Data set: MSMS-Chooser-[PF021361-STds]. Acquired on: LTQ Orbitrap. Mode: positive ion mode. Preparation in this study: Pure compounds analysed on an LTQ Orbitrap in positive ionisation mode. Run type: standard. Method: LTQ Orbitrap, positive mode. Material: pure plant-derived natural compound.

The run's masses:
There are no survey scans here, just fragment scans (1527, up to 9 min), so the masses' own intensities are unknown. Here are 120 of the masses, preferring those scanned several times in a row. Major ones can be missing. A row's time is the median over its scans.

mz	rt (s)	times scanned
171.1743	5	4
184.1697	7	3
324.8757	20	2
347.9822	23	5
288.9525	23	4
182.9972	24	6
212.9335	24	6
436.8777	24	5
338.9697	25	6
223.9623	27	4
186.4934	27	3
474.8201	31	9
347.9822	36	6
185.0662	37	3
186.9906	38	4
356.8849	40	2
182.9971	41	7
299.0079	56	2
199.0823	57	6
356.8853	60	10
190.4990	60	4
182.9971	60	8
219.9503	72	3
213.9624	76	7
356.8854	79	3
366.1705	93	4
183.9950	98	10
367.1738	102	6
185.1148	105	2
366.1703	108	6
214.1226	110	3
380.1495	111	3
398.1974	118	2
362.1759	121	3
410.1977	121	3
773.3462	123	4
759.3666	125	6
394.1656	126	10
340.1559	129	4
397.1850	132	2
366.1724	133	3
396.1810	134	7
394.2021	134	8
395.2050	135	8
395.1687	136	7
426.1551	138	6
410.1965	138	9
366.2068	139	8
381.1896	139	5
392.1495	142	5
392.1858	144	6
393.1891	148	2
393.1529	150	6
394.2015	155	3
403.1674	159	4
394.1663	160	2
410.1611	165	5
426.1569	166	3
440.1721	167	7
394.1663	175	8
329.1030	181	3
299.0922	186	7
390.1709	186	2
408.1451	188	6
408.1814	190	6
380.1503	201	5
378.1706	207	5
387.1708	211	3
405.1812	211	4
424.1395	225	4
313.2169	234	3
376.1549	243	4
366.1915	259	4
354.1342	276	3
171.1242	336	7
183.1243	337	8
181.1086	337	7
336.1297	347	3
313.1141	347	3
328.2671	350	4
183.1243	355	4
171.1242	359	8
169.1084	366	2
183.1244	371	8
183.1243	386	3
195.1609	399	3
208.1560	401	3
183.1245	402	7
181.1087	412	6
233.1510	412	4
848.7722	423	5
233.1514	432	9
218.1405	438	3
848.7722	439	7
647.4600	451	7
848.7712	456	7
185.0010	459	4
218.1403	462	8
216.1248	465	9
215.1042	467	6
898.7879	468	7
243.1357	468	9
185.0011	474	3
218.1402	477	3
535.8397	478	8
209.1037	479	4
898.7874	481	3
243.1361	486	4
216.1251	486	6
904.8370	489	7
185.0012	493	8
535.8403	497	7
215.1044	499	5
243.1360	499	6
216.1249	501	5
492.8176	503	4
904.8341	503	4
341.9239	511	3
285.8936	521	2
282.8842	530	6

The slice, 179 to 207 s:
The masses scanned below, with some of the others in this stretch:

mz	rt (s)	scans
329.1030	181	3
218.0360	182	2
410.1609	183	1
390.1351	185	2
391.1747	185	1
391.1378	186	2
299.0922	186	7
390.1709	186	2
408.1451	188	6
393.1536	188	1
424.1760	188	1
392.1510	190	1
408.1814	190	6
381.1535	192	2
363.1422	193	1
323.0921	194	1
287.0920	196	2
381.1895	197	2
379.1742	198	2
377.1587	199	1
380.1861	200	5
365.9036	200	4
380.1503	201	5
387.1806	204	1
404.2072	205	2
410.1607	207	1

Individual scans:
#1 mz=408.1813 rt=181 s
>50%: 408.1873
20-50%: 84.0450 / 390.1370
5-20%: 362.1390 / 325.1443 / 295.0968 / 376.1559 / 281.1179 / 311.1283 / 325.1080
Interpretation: Neutral losses: CH4O to 376.1559, C2H6O to 362.1390. Small ions: 84.0450 C4H6NO+. Possible markers: 84.0450 (glutamate or glutamine fragment).

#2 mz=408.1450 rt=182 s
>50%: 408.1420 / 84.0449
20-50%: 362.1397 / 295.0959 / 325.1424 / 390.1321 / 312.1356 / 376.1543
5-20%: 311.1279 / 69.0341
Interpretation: Neutral losses: H2O to 390.1321, CH2O2 to 362.1397. Best ion formula, uncertain: C23H22NO6+. Confidence 0.63.

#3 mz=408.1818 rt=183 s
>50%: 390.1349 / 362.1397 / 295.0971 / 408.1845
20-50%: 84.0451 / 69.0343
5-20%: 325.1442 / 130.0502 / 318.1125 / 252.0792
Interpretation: Neutral losses: C2H6O to 362.1397. Best ion formula, uncertain: C24H26NO5+. This ion alone may not settle the call. Confidence 0.88.

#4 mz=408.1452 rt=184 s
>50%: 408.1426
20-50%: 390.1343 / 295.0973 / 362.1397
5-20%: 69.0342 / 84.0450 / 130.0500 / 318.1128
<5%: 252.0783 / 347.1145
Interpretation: Neutral losses: H2O to 390.1343, CH2O2 to 362.1397. Ion C23H22NO6+, likely [M+H]+ of C23H21NO6; structure open. Confidence 0.75.

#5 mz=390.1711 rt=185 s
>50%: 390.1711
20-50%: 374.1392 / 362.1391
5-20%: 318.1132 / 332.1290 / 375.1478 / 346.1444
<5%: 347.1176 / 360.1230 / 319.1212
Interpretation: Neutral losses: C2H4 to 362.1391. Ion C24H24NO4+, likely [M]+ of C24H24NO4; structure open. Confidence 0.71.
Possible structures (probability):
  0.28 dehydrotylophorine, COc1cc2c3cc(OC)c(OC)cc3c3c[n+]4c(cc3c2cc1OC)CCC4 as [M]+
  0.19 COc1cc2cc3c(c(-c4ccc5c(c4)N(C)CCC5)c2cc1OC)C(=O)OC3 as [M+H]+
  0.53 other

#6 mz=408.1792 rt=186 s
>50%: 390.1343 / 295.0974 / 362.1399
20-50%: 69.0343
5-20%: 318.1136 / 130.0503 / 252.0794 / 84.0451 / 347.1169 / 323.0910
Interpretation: Best ion formula, uncertain: C24H26NO5+. This ion alone may not settle the call. Confidence 0.54.

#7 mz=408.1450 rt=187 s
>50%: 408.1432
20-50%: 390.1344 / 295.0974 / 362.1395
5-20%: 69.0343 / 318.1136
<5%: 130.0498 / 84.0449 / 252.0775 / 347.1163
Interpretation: Neutral losses: H2O to 390.1344, CH2O2 to 362.1395. Ion C23H22NO6+, likely [M+H]+ of C23H21NO6; structure open. Confidence 0.75.

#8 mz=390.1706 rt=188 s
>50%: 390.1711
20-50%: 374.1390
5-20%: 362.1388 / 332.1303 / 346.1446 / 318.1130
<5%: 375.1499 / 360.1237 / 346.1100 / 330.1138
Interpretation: Neutral losses: C2H4 to 362.1388. Ion C24H24NO4+, likely [M]+ of C24H24NO4; structure open. Confidence 0.71.
Possible structures (probability):
  0.28 dehydrotylophorine, COc1cc2c3cc(OC)c(OC)cc3c3c[n+]4c(cc3c2cc1OC)CCC4 as [M]+
  0.19 COc1cc2cc3c(c(-c4ccc5c(c4)N(C)CCC5)c2cc1OC)C(=O)OC3 as [M+H]+
  0.53 other

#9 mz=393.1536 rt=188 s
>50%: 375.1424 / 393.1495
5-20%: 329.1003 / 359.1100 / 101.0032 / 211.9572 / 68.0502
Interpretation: Neutral losses: H2O to 375.1424. Small ions: 68.0502 C4H6N+. Tentative formulas, best first: C14H26N4O7P+, score 0.27.

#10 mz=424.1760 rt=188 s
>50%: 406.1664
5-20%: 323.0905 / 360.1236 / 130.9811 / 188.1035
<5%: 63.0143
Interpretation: Neutral losses: H2O to 406.1664. Best ion formula, uncertain: C24H26NO6+. Confidence 0.51.

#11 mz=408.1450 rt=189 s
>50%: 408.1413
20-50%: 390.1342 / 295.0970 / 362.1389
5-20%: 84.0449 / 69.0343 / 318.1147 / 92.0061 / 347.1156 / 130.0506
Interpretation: Neutral losses: H2O to 390.1342, CH2O2 to 362.1389. Ion C23H22NO6+, likely [M+H]+ of C23H21NO6; structure open. Confidence 0.74.

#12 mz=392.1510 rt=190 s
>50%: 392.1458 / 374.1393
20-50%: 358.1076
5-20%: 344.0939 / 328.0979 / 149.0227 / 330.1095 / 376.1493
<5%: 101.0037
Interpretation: Neutral losses: H2O to 374.1393. Best ion formula, uncertain: C23H22NO5+. Possibly formed in the source. Confidence 0.67.

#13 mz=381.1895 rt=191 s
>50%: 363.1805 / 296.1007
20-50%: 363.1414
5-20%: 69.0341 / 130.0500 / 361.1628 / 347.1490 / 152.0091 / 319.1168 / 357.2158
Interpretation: Neutral losses: H2O to 363.1805. Small ions: 130.0500 C5H8NO3+.

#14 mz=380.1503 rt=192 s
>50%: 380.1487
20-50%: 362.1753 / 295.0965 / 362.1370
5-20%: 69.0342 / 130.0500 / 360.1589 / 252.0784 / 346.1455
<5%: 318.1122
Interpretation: Best ion formula, uncertain: C22H22NO5+. Confidence 0.52.
Possible structures for C22H21NO5 [M+H]+ (probability):
  0.10 C=CCN1C(=O)C(=O)C(=C(O)c2ccccc2)C1c1ccc(OC)c(OC)c1
  0.90 other

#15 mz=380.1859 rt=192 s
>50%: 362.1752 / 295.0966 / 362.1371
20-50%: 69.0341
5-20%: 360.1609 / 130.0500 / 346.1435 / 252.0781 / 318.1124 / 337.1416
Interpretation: Neutral losses: H2O to 362.1752. Best ion formula, uncertain: C23H26NO4+. Confidence 0.61.
Possible structures for C23H25NO4 [M+H]+ (probability):
  0.31 Pergularinine, COc1ccc2c3c(c4cc(OC)c(OC)cc4c2c1)CN1CCCC1C3O
  0.09 COc1ccc2c3c(c4cc(OC)c(OC)cc4c2c1)C(O)C1CCCN1C3
  0.07 Dioncopeltine A, COc1cc(CO)c(-c2ccc3c(c2O)C(C)NC(C)C3)c2cccc(O)c12
  0.53 other

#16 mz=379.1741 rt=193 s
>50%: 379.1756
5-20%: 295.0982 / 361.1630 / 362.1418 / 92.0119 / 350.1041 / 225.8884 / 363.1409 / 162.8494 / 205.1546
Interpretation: Neutral losses: H2O to 361.1630. The ion is C23H24NO4+. What was isolated is the M+1 isotope of that ion.

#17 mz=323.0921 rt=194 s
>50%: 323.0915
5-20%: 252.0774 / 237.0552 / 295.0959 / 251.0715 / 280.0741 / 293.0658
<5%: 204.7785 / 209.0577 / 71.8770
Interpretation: Neutral losses: CO to 295.0959. Best ion formula, uncertain: C19H15O5+. Confidence 0.51.

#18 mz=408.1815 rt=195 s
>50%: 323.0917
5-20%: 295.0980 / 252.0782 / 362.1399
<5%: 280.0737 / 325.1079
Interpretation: Best ion formula, uncertain: C24H26NO5+. Confidence 0.53.

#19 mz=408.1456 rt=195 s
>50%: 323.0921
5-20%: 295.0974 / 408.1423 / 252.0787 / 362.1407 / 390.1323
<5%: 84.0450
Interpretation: Best ion formula, uncertain: C23H22NO6+. This scan alone may not settle the call. Confidence 0.69.

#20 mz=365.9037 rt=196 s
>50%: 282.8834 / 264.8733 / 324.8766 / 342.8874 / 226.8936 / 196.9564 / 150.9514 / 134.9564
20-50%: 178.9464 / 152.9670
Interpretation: Likely inorganic or metal-containing ion. Confidence 0.80.

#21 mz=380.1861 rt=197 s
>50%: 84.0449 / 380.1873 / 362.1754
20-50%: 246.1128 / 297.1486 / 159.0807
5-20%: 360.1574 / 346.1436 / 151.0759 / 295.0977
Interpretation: Ion C23H26NO4+, likely [M+H]+ of C23H25NO4; structure open. Confidence 0.97.

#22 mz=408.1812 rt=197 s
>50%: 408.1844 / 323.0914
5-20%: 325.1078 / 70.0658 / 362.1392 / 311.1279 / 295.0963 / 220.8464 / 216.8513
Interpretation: Neutral losses: C2H6O to 362.1392. Best ion formula, uncertain: C24H26NO5+. Confidence 0.53.

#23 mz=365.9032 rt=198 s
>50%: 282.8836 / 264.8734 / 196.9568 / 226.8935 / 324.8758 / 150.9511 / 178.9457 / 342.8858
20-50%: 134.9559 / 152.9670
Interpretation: Likely inorganic or metal-containing ion. Confidence 0.80.

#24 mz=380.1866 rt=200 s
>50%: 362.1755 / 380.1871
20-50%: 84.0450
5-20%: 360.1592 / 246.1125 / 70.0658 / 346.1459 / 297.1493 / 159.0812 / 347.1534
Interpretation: Ion C23H26NO4+, likely [M+H]+ of C23H25NO4; structure open. Confidence 0.98.

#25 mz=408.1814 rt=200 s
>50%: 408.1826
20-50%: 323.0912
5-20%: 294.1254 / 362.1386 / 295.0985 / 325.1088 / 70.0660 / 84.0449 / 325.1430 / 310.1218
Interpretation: Neutral losses: C2H6O to 362.1386. Small ions: 84.0449 C4H6NO+, 70.0660 C4H8N+. Possible markers: 84.0449 (glutamate or glutamine fragment), 70.0660 (proline immonium). Tentative formulas, best first: C24H26NO5+, score 0.47.

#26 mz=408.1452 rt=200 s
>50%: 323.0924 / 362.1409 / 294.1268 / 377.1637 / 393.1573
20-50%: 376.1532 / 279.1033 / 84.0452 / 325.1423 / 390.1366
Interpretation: Neutral losses: H2O to 390.1366, CH2O2 to 362.1409, C5H7NO3 to 279.1033. Best ion formula, uncertain: C23H22NO6+. Confidence 0.70.

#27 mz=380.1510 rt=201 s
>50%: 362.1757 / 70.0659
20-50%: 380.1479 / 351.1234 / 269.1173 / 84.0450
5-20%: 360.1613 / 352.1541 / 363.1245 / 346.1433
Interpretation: Neutral losses: NH3 to 363.1245, CO to 352.1541. Small ions: 84.0450 C4H6NO+, 70.0659 C4H8N+. Possible markers: 84.0450 (glutamate or glutamine fragment), 70.0659 (proline immonium).

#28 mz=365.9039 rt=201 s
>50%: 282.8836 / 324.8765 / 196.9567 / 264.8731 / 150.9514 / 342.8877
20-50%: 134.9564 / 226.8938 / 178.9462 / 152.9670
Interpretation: Likely inorganic or metal-containing ion. Confidence 0.80.

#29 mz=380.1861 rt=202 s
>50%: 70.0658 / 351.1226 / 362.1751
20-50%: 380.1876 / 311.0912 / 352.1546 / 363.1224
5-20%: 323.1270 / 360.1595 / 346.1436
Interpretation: Ion C23H26NO4+, likely [M+H]+ of C23H25NO4; structure open. Confidence 0.93. Class: Phenanthrenes and derivatives.

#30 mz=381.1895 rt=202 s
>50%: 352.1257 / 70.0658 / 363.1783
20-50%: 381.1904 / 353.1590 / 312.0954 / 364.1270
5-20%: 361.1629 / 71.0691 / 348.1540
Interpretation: Neutral losses: H2O to 363.1783, C2H4 to 353.1590. Best ion formula, uncertain: C23H26NO4+. What was isolated is the M+1 isotope of that ion.

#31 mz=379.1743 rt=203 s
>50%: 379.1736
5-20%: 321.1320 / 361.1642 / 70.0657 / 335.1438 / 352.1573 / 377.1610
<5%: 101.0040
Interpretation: Neutral losses: H2O to 361.1642. Best ion formula, uncertain: C23H24NO4+. What was isolated is the M+1 isotope of that ion.

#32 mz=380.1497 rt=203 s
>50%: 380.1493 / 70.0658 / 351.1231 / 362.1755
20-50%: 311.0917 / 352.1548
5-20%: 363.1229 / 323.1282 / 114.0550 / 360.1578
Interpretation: Neutral losses: NH3 to 363.1229, CO to 352.1548. Small ions: 114.0550 C5H8NO2+, 70.0658 C4H8N+. Possible markers: 70.0658 (proline immonium).

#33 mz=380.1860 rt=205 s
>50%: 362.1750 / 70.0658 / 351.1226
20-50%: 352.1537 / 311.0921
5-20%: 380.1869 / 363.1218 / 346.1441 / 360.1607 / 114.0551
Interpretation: Ion C23H26NO4+, likely [M+H]+ of C23H25NO4; structure open. Confidence 0.93.

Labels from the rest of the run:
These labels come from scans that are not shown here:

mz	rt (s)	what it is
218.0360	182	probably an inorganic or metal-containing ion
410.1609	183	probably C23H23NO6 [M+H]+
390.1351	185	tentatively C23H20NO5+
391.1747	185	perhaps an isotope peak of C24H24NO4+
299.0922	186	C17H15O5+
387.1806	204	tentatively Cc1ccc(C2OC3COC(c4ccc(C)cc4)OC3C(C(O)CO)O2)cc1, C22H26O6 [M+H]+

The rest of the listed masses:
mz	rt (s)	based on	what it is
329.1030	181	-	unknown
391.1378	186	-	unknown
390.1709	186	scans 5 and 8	probably C24H24NO4 [M]+
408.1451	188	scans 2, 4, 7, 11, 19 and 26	probably C23H21NO6 [M+H]+
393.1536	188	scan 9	unknown
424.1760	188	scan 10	tentatively C24H26NO6+
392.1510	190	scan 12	tentatively C23H22NO5+
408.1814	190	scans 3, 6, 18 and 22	tentatively C24H26NO5+
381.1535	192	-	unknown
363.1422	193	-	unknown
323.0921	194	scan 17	tentatively C19H15O5+
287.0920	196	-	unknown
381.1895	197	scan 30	perhaps an isotope peak of C23H26NO4+
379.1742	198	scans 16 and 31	perhaps an isotope peak of C23H24NO4+
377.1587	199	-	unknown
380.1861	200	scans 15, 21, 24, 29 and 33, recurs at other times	probably C23H25NO4 [M+H]+ (perhaps background, or a peak's tail)
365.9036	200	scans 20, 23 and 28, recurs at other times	probably an inorganic or metal-containing ion (perhaps background, or a peak's tail)
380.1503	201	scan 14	tentatively C22H22NO5+
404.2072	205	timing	probably [M+NH4]+ of the molecule that gives 387.1806 (C22H26O6)
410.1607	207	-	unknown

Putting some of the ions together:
- At 204 s, 2 masses probably come from one molecule, tentatively Cc1ccc(C2OC3COC(c4ccc(C)cc4)OC3C(C(O)CO)O2)cc1 (C22H26O6): 387.1806 [M+H]+ and 404.2072 [M+NH4]+.